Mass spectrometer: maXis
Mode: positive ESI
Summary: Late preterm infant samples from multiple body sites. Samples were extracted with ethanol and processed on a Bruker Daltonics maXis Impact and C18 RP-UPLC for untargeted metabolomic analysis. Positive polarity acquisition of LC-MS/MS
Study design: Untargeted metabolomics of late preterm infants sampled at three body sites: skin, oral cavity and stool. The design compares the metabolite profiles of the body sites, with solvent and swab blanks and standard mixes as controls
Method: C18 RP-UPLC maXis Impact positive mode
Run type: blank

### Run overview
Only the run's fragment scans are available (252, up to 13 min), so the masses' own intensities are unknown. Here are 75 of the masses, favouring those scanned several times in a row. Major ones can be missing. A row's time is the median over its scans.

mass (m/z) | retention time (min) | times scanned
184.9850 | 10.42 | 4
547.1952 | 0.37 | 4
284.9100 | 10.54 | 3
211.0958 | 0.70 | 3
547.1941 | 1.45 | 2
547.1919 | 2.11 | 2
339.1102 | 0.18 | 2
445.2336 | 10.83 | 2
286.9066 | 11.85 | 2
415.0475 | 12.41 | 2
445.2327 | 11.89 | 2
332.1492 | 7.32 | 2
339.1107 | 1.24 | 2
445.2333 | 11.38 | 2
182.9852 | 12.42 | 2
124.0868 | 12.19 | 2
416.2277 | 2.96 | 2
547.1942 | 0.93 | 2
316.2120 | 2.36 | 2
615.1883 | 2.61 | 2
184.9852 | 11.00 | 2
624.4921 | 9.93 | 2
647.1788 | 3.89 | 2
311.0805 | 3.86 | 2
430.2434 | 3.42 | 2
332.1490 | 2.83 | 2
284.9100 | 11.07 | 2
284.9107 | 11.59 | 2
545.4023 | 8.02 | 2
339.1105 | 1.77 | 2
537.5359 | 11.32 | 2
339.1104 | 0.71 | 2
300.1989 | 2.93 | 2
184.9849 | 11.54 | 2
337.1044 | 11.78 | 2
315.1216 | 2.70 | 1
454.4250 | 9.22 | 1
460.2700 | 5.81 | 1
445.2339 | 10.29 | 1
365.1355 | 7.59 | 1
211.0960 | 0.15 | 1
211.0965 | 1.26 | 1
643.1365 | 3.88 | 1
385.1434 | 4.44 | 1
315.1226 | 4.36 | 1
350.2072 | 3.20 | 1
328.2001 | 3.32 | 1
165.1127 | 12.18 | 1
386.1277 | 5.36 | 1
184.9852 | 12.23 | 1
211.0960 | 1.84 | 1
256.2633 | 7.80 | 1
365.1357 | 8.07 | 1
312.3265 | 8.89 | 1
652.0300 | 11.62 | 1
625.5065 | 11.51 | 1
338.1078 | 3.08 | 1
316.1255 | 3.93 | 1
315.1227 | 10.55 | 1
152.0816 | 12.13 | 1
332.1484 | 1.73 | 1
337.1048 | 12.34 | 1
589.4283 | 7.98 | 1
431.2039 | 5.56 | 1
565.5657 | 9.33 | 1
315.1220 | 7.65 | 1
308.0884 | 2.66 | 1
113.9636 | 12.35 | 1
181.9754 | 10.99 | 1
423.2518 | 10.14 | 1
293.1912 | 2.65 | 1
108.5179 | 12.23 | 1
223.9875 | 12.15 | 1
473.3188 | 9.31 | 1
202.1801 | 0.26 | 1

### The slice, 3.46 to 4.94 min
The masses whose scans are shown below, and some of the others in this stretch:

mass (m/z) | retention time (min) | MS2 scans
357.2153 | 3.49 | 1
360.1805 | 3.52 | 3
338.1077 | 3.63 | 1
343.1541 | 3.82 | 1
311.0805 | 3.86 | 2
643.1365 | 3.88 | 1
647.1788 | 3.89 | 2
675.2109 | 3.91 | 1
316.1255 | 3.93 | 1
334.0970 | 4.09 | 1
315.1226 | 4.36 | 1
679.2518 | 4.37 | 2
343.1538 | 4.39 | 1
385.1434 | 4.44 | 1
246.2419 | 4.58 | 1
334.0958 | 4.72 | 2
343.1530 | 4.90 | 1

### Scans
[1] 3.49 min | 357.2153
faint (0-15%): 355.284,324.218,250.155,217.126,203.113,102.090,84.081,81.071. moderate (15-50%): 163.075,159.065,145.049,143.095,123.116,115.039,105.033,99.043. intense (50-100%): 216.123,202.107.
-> By mass alone: 84.081 C5H10N+, 81.071 C6H9+.

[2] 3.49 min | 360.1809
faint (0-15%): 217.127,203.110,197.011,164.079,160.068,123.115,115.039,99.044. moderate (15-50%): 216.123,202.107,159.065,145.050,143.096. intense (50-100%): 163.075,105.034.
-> The ion is C20H26NO5+. A better scan would help confirm this. Estimated probability 0.92.
Annotated peaks: 216.123: C10H18NO4+ (loss of C10H8O); 202.107: C9H16NO4+ (loss of C11H10O); 163.075: C10H11O2+ (loss of C10H15NO3); 159.065: C7H11O4+; 145.050: C6H9O4+; 115.039: C5H7O3+; 105.034: C7H5O+; 99.044: C5H7O2+

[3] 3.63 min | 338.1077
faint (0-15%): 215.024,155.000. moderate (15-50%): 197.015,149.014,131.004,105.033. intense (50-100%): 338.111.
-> Tentative composition C18H18NaO5+. The selected precursor is its M+1 isotope peak.

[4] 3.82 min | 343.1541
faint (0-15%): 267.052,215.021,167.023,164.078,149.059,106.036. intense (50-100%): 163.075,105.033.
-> [M+H]+ of C20H22O5; best candidate, uncertain: Di(propylene glycol) dibenzoate, CC(COCC(C)OC(=O)c1ccccc1)OC(=O)c1ccccc1. Estimated probability 0.61.
Annotated peaks: 163.075: C10H11O2+ (loss of C10H12O3); 105.033: C7H5O+
Ranked candidates for C20H22O5 [M+H]+: Di(propylene glycol) dibenzoate, CC(COCC(C)OC(=O)c1ccccc1)OC(=O)c1ccccc1, p=0.61; 2-(2-benzoyloxypropoxy)propyl benzoate, CC(COC(=O)c1ccccc1)OCC(C)OC(=O)c1ccccc1, p=0.11; 3-(3-benzoyloxypropoxy)propyl benzoate, O=C(OCCCOCCCOC(=O)c1ccccc1)c1ccccc1, p=0.10; 2-(1-benzoyloxypropan-2-yloxy)propyl benzoate, CC(COC(=O)c1ccccc1)OC(C)COC(=O)c1ccccc1, p=0.09; other, p=0.09

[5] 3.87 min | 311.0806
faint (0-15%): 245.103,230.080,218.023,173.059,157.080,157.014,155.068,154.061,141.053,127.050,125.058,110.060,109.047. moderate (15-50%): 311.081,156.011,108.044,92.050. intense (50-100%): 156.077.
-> [M+H]+ of C12H14N4O4S, probably Sulfadimethoxine, COc1cc(NS(=O)(=O)c2ccc(N)cc2)nc(OC)n1. Estimated probability 0.79.
Annotated peaks: 311.081: precursor; 245.103: C12H13N4O2+ (loss of H2O2S); 218.023: C6H8N3O4S+ (piece *S(=O)(=O)Nc1cc(OC)nc(OC)n1); 156.077: C6H10N3O2+ (piece *Nc1cc(OC)nc(OC)n1); 156.011: C6H6NO2S+ (piece *S(=O)(=O)c1ccc(N)cc1); 154.061: C6H8N3O2+ (piece *Nc1cc(OC)nc(OC)n1); 108.044: C6H6NO+; 92.050: C6H6N+ (piece *c1ccc(N)cc1)
Ranked candidates for C12H14N4O4S [M+H]+: Sulfadimethoxine, COc1cc(NS(=O)(=O)c2ccc(N)cc2)nc(OC)n1, p=0.79; sulphamoprine, COc1cc(OC)nc(NS(=O)(=O)c2ccc(N)cc2)n1, p=0.09; Sulfadoxine, COc1ncnc(NS(=O)(=O)c2ccc(N)cc2)c1OC, p=0.05; other, p=0.07

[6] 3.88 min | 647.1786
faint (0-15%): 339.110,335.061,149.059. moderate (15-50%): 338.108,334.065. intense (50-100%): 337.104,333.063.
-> Formula candidates: C27H35O18+ 0.23; C34H31O13+ 0.10.

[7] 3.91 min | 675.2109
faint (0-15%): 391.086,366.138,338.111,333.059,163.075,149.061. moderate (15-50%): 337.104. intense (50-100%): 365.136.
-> Formula candidates: C29H39O18+ 0.33; C36H35O13+ 0.09.

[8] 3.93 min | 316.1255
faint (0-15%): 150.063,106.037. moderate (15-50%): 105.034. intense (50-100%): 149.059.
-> [M+H]+ of C18H18O5, probably Diethylene glycol dibenzoate, O=C(OCCOCCOC(=O)c1ccccc1)c1ccccc1. The selected precursor is its M+1 isotope peak. Estimated probability 0.77.

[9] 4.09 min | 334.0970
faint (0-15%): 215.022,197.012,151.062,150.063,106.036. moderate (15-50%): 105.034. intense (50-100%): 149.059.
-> Not annotated.

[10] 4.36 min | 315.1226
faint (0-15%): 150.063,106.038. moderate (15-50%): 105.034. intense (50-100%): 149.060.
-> [M+H]+ of C18H18O5; best candidate, uncertain: Diethylene glycol dibenzoate, O=C(OCCOCCOC(=O)c1ccccc1)c1ccccc1. Estimated probability 0.56.
Annotated peaks: 149.060: C9H9O2+ (loss of C9H10O3); 105.034: C7H5O+
Ranked candidates for C18H18O5 [M+H]+: Diethylene glycol dibenzoate, O=C(OCCOCCOC(=O)c1ccccc1)c1ccccc1, p=0.56; other, p=0.44

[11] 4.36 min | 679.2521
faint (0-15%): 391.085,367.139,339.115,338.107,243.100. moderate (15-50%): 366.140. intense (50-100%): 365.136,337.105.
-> Formula candidates: C40H39O10+ 0.16.

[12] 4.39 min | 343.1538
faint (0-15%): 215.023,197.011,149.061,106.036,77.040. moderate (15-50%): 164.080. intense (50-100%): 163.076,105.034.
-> [M+H]+ of C20H22O5; best candidate, uncertain: Di(propylene glycol) dibenzoate, CC(COCC(C)OC(=O)c1ccccc1)OC(=O)c1ccccc1. Estimated probability 0.61.
Annotated peaks: 163.076: C10H11O2+ (loss of C10H12O3); 105.034: C7H5O+
Ranked candidates for C20H22O5 [M+H]+: Di(propylene glycol) dibenzoate, CC(COCC(C)OC(=O)c1ccccc1)OC(=O)c1ccccc1, p=0.61; 2-(2-benzoyloxypropoxy)propyl benzoate, CC(COC(=O)c1ccccc1)OCC(C)OC(=O)c1ccccc1, p=0.11; 3-(3-benzoyloxypropoxy)propyl benzoate, O=C(OCCCOCCCOC(=O)c1ccccc1)c1ccccc1, p=0.10; 2-(1-benzoyloxypropan-2-yloxy)propyl benzoate, CC(COC(=O)c1ccccc1)OC(C)COC(=O)c1ccccc1, p=0.09; other, p=0.09

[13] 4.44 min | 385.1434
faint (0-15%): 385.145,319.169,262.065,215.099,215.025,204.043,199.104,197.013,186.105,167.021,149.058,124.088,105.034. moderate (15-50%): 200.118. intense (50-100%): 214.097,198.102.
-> Ion C18H21N6O2S+, likely [M+H]+ of C18H20N6O2S; structure open.

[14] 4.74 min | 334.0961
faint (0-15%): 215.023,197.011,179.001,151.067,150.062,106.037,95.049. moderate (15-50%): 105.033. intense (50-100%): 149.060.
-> Unknown.

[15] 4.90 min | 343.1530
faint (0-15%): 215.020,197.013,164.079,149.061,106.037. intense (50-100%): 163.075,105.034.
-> [M+H]+ of C20H22O5; best candidate, uncertain: Di(propylene glycol) dibenzoate, CC(COCC(C)OC(=O)c1ccccc1)OC(=O)c1ccccc1. Estimated probability 0.61.
Annotated peaks: 163.075: C10H11O2+ (loss of C10H12O3); 149.061: C9H9O2+ (loss of C11H14O3); 105.034: C7H5O+
Ranked candidates for C20H22O5 [M+H]+: Di(propylene glycol) dibenzoate, CC(COCC(C)OC(=O)c1ccccc1)OC(=O)c1ccccc1, p=0.61; 2-(2-benzoyloxypropoxy)propyl benzoate, CC(COC(=O)c1ccccc1)OCC(C)OC(=O)c1ccccc1, p=0.11; 3-(3-benzoyloxypropoxy)propyl benzoate, O=C(OCCCOCCCOC(=O)c1ccccc1)c1ccccc1, p=0.10; 2-(1-benzoyloxypropan-2-yloxy)propyl benzoate, CC(COC(=O)c1ccccc1)OC(C)COC(=O)c1ccccc1, p=0.09; other, p=0.09

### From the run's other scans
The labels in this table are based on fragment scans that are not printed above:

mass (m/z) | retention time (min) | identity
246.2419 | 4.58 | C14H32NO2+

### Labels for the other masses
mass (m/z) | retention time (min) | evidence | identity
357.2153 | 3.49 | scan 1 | unknown
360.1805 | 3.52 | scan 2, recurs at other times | probably C20H26NO5+ (perhaps background, or a peak's tail)
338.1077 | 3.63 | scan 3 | perhaps an isotope peak of C18H18NaO5+
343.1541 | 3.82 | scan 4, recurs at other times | tentatively Di(propylene glycol) dibenzoate, C20H22O5 [M+H]+, usually a lab contaminant (perhaps background, or a peak's tail)
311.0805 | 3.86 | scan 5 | likely Sulfadimethoxine, C12H14N4O4S [M+H]+, often an added standard
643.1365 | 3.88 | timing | probably [2M+Na]+ of the molecule that gives 311.0805 (likely Sulfadimethoxine), often an added standard
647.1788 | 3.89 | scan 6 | unknown
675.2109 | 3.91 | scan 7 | unknown
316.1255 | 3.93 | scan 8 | perhaps an isotope peak of C18H19O5+
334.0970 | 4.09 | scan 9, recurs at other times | unknown (perhaps background, or a peak's tail)
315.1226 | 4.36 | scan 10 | tentatively Diethylene glycol dibenzoate, C18H18O5 [M+H]+, usually a lab contaminant
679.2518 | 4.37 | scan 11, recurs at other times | unknown (perhaps background, or a peak's tail)
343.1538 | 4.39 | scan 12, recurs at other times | tentatively Di(propylene glycol) dibenzoate, C20H22O5 [M+H]+, usually a lab contaminant (perhaps background, or a peak's tail)
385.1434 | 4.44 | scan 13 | probably C18H20N6O2S [M+H]+
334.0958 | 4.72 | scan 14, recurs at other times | unknown (perhaps background, or a peak's tail)
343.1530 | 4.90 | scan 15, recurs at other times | tentatively Di(propylene glycol) dibenzoate, C20H22O5 [M+H]+, usually a lab contaminant (perhaps background, or a peak's tail)

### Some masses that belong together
- At 3.86 min, 2 masses probably come from one molecule, likely Sulfadimethoxine (C12H14N4O4S), often an added standard: 311.0805 [M+H]+ and 643.1365 [2M+Na]+.